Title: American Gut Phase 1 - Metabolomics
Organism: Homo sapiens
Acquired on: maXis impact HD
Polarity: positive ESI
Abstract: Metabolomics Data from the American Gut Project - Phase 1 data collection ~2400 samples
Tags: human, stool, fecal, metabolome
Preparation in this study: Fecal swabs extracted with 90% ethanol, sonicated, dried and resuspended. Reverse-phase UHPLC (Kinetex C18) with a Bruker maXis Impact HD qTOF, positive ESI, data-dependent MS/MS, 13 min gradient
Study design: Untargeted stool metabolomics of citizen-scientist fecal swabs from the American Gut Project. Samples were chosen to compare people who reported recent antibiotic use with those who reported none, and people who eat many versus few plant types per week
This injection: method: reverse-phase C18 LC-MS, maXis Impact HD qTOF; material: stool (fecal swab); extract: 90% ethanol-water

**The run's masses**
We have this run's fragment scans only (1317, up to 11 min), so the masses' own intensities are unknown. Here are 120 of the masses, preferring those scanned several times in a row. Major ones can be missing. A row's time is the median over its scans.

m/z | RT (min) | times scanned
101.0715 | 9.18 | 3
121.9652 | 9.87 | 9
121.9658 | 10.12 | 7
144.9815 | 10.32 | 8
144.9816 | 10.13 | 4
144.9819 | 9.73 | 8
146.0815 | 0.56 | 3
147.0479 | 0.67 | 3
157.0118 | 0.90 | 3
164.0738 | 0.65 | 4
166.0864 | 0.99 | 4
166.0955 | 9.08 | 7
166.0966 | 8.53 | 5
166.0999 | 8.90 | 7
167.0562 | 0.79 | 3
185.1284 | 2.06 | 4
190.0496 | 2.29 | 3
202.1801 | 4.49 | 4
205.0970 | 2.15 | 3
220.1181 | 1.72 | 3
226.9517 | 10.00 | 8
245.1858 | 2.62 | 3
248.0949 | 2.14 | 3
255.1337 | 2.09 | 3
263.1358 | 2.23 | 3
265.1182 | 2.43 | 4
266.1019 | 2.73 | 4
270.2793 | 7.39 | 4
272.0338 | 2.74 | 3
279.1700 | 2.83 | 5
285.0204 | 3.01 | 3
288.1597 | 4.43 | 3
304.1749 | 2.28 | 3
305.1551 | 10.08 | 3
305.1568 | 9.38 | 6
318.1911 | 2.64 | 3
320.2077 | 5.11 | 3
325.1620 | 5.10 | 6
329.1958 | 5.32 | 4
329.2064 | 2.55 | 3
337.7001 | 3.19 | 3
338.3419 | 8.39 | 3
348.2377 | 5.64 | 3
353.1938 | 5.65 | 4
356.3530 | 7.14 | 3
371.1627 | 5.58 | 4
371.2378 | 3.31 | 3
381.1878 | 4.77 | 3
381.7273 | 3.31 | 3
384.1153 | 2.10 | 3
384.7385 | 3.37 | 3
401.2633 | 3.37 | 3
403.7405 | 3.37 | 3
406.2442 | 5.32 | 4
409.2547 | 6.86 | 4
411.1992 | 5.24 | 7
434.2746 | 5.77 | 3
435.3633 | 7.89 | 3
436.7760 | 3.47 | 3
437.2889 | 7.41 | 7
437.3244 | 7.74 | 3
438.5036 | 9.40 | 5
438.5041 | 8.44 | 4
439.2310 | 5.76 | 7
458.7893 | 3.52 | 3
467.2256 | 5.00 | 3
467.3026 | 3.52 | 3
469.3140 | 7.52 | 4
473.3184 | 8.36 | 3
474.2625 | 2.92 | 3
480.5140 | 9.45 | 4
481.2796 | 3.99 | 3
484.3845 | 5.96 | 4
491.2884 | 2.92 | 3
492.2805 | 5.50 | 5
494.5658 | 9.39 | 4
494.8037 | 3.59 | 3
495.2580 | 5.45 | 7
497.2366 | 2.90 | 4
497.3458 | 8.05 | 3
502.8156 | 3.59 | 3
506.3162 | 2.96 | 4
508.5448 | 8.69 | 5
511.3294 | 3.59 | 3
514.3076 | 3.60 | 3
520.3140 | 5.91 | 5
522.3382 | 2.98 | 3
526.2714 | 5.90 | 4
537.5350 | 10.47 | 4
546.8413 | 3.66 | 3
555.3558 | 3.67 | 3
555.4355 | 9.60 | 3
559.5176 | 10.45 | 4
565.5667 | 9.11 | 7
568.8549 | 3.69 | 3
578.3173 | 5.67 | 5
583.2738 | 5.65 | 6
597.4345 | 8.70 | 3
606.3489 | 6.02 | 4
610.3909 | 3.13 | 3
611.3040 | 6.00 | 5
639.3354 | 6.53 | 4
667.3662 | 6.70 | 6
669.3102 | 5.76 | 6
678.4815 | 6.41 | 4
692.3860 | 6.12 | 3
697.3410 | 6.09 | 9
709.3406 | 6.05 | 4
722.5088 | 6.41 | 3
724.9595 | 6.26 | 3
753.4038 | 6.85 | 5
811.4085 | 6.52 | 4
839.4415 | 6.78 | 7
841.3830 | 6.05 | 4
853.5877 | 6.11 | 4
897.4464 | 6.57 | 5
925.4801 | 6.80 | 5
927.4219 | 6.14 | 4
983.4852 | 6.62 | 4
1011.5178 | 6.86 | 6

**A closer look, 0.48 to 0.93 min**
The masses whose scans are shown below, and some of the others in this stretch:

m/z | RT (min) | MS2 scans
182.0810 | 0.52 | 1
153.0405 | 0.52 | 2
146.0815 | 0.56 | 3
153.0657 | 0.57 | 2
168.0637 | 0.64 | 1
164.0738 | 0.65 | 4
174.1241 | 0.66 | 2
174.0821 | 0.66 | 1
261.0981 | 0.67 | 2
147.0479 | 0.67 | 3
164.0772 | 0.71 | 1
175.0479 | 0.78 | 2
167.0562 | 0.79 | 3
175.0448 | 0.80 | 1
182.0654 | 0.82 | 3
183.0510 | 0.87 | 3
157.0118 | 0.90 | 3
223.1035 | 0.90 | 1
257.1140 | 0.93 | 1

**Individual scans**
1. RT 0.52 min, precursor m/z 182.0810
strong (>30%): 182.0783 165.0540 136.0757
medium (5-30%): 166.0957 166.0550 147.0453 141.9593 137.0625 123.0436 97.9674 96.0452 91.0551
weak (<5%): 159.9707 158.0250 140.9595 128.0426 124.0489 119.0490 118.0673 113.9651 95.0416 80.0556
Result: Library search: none. Tentative formulas, best first: C9H12NO3+, score 0.90. The first would be C9H11NO3 as [M+H]+. Under C9H12NO3+: fragment formulas: 165.0540 C9H9O3+, 136.0757 C8H10NO+, 123.0436 C7H7O2+, 96.0452 C5H6NO+, 91.0551 C7H7+. Precursor loses NH3 to 165.0540, CH2O2 to 136.0757.

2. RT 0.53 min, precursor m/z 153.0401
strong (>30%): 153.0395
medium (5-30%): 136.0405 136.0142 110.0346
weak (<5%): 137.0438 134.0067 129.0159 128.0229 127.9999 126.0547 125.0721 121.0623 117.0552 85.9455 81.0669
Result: Ion C5H5N4O2+, likely [M+H]+ of C5H4N4O2; structure open.

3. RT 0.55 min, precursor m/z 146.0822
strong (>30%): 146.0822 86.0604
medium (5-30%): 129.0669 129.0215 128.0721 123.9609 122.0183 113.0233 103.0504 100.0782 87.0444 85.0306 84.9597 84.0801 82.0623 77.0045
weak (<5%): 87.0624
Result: Ion C6H12NO3+, likely [M+H]+ of C6H11NO3; structure open. This scan alone may not settle the call.
Ranked candidates for C6H11NO3 [M+H]+:
4-acetamidobutanoate, CC(=O)NCCCC(=O)O: 31%
not listed: 69%
Annotated peaks:
84.0801: C5H10N+ (loss of CH2O3)
86.0604: C4H8NO+ (loss of C2H4O2)
87.0444: C4H7O2+ (loss of C2H5NO)
146.0822: C6H12NO3+ precursor

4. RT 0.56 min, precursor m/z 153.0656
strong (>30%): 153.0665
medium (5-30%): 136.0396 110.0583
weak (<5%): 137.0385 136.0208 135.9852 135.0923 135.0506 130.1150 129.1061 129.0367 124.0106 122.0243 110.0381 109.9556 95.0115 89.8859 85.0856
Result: Ion C7H9N2O2+, likely [M+H]+ of C7H8N2O2; structure open.

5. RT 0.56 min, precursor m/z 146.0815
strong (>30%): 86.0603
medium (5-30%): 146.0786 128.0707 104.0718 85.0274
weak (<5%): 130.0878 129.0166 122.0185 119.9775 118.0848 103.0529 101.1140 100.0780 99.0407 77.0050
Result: Ion C6H12NO3+, likely [M+H]+ of C6H11NO3; structure open. This scan alone may not settle the call.
Ranked candidates for C6H11NO3 [M+H]+:
4-acetamidobutanoate, CC(=O)NCCCC(=O)O: 31%
not listed: 69%
Annotated peaks:
85.0274: C4H5O2+ (loss of C2H7NO)
86.0603: C4H8NO+ (loss of C2H4O2)
128.0707: C6H10NO2+ (loss of H2O)

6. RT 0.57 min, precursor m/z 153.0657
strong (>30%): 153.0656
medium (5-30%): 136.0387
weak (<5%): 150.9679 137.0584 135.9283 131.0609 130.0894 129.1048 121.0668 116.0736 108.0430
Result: [M+H]+ of C7H8N2O2; best candidate, uncertain: N1-Methyl-4-pyridone-3-carboxamide, Cn1ccc(=O)c(C(N)=O)c1.
Ranked candidates for C7H8N2O2 [M+H]+:
N1-Methyl-4-pyridone-3-carboxamide, Cn1ccc(=O)c(C(N)=O)c1: 61%
2-(3-methyl-5-oxopyrrol-2-ylidene)acetamide, CC1=CC(=O)NC1=CC(N)=O: 15%
not listed: 24%
Annotated peaks:
136.0387: C7H6NO2+ (loss of NH3)
153.0656: C7H9N2O2+ precursor

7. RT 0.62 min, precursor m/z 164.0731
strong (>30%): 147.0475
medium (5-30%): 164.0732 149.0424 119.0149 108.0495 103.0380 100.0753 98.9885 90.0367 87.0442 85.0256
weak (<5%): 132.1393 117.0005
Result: Best ion formula, uncertain: C6H14NO2S+. Likely class: Carboxylic acids and derivatives. This scan alone may not settle the call.
Annotated peaks:
87.0442: C4H7O2+ (loss of C2H7NS)
90.0367: C3H8NS+ (loss of C3H6O2)
100.0753: C5H10NO+ (loss of CH4OS)
147.0475: C6H11O2S+ (loss of NH3)
164.0732: C6H14NO2S+ precursor

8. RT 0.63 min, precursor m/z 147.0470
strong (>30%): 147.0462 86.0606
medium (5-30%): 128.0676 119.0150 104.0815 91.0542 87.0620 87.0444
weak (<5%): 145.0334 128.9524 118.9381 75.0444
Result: Best ion formula, uncertain: C6H11O2S+. This ion alone may not settle the call. Much of the strong signal is not assigned to this ion.

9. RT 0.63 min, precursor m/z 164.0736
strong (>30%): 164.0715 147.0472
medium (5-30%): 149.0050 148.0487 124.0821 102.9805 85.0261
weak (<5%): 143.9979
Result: Best ion formula, uncertain: C6H14NO2S+.
Annotated peaks:
147.0472: C6H11O2S+ (loss of NH3)

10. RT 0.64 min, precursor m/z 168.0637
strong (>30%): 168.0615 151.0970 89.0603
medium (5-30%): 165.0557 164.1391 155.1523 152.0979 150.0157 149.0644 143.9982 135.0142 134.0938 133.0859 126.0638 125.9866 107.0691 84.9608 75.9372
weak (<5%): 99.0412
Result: Appears at about the same time as scan 3, and the two masses fit one molecule, C6H11NO3, as [M+H]+ there and [M+Na]+ here. The ion is then C6H11NNaO3+.

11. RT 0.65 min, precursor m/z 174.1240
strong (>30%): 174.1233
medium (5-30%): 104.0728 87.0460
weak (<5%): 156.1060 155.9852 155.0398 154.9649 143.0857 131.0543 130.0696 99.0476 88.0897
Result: Best ion formula, uncertain: C7H16N3O2+. This spectrum alone may not be enough to confirm it.

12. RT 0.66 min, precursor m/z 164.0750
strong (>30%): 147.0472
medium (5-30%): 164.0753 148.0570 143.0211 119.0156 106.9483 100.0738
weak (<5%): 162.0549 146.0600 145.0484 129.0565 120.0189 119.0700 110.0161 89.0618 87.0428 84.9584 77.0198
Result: The ion is C6H14NO2S+. Likely class: Carboxylic acids and derivatives. This scan alone may not settle the call.
Annotated peaks:
119.0156: C4H7O2S+ (loss of C2H7N)
147.0472: C6H11O2S+ (loss of NH3)
164.0753: C6H14NO2S+ precursor

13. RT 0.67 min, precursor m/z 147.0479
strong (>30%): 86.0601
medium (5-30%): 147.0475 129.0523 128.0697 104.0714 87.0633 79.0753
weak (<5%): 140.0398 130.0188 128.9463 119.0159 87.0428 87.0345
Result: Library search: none. No confident formula. Fragments with one fitting formula: 86.0601 C4H8NO+.

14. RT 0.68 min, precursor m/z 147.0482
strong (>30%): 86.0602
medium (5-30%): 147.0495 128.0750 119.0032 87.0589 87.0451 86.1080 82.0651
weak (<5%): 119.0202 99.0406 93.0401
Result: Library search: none. No confident formula.

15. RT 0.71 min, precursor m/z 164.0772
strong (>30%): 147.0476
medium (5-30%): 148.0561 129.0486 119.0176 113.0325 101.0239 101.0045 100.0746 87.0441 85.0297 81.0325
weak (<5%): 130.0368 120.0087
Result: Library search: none. No confident formula. Fragments with one fitting formula: 87.0441 C4H7O2+.

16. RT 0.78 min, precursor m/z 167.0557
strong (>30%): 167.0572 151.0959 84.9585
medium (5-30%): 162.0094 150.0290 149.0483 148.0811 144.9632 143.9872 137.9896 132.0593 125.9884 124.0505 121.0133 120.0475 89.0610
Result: The ion is C6H7N4O2+. This scan alone may not settle the call.

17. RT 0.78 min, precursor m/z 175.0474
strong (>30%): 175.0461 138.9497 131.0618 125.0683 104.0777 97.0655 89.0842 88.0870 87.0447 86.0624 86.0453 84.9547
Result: Best ion formula, uncertain: C7H8N2NaO2+. This ion alone may not settle the call.

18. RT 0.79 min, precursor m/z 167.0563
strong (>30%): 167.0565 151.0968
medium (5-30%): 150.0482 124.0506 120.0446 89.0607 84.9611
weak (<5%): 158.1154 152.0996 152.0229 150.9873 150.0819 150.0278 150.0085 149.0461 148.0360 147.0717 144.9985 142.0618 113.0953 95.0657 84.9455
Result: Ion C6H7N4O2+, likely [M+H]+ of C6H6N4O2; structure open.

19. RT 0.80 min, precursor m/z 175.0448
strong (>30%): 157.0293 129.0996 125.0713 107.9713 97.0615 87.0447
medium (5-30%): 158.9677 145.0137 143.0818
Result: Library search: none. No confident formula. Fragments with one fitting formula: 87.0447 C4H7O2+.

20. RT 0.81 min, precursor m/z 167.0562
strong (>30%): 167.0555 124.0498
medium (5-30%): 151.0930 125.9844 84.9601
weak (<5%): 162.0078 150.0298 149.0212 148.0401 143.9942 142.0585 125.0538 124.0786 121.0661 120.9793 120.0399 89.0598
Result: The ion is C6H7N4O2+. This scan alone may not settle the call.

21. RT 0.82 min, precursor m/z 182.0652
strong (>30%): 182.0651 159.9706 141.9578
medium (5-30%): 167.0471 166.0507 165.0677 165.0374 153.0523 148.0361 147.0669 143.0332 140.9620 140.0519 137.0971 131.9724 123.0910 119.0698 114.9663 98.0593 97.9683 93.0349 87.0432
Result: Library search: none. No confident formula. Precursor loses NH3 to 165.0374. Fragments with one fitting formula: 119.0698 C5H11O3+.

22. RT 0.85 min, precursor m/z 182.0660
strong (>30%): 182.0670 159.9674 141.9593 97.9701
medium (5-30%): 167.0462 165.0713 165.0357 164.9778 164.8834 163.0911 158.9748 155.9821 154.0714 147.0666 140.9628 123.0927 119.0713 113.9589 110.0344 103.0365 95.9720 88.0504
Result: Best ion formula, uncertain: C6H8N5O2+. This spectrum alone may not be enough to confirm it. Much of the strong signal is not assigned to this ion.

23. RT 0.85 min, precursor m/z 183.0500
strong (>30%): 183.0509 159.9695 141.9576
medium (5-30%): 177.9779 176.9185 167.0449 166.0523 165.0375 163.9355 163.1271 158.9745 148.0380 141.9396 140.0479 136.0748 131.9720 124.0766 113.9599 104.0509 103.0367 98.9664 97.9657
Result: Best ion formula, uncertain: C6H7N4O3+. This scan alone may not settle the call. Much of the strong signal is not assigned to this ion.

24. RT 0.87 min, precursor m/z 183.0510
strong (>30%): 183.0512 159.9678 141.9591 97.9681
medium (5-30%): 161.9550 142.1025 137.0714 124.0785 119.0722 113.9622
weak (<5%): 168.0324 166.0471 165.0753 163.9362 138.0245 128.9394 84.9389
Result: Likely inorganic or metal-containing ion.

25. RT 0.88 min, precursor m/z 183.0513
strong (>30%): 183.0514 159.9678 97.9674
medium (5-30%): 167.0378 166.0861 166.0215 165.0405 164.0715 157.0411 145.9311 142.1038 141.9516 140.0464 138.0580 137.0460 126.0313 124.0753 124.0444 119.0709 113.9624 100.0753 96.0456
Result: Ion C6H7N4O3+, likely [M+H]+ of C6H6N4O3; structure open.

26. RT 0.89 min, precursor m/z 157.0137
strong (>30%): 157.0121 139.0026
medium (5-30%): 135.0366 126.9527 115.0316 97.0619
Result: Ion C6H5O5+, likely [M+H]+ of C6H4O5; structure open.
Ranked candidates for C6H4O5 [M+H]+:
2,5-Furandicarboxylic acid, O=C(O)c1ccc(C(=O)O)o1: 43%
5-hydroxy-4-oxopyran-3-carboxylic acid, O=C(O)c1cocc(O)c1=O: 6%
not listed: 51%

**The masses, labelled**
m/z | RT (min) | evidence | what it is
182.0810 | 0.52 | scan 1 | unlabelled
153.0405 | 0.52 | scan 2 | probably C5H4N4O2 [M+H]+
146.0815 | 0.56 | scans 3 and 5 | probably C6H11NO3 [M+H]+
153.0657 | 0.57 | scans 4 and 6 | tentatively N1-Methyl-4-pyridone-3-carboxamide, C7H8N2O2 [M+H]+
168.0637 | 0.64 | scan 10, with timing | probably [M+Na]+ of the molecule that gives 146.0815 (C6H11NO3)
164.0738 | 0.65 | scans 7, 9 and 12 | tentatively C6H14NO2S+
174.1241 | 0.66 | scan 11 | tentatively C7H16N3O2+
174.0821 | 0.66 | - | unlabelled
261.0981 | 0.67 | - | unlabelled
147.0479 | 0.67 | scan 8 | tentatively C6H11O2S+ (the spectrum may be mixed)
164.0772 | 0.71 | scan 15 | unlabelled
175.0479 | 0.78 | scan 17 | tentatively C7H8N2NaO2+
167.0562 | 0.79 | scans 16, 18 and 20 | probably C6H6N4O2 [M+H]+
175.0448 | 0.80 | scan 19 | unlabelled
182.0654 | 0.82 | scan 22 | tentatively C6H8N5O2+ (the spectrum may be mixed)
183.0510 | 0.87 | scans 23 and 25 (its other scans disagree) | probably C6H6N4O3 [M+H]+
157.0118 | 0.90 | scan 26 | probably C6H4O5 [M+H]+
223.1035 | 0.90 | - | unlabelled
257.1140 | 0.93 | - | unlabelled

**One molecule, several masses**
- At 0.56 min, 2 masses probably come from one molecule, C6H11NO3: 146.0815 [M+H]+ and 168.0637 [M+Na]+.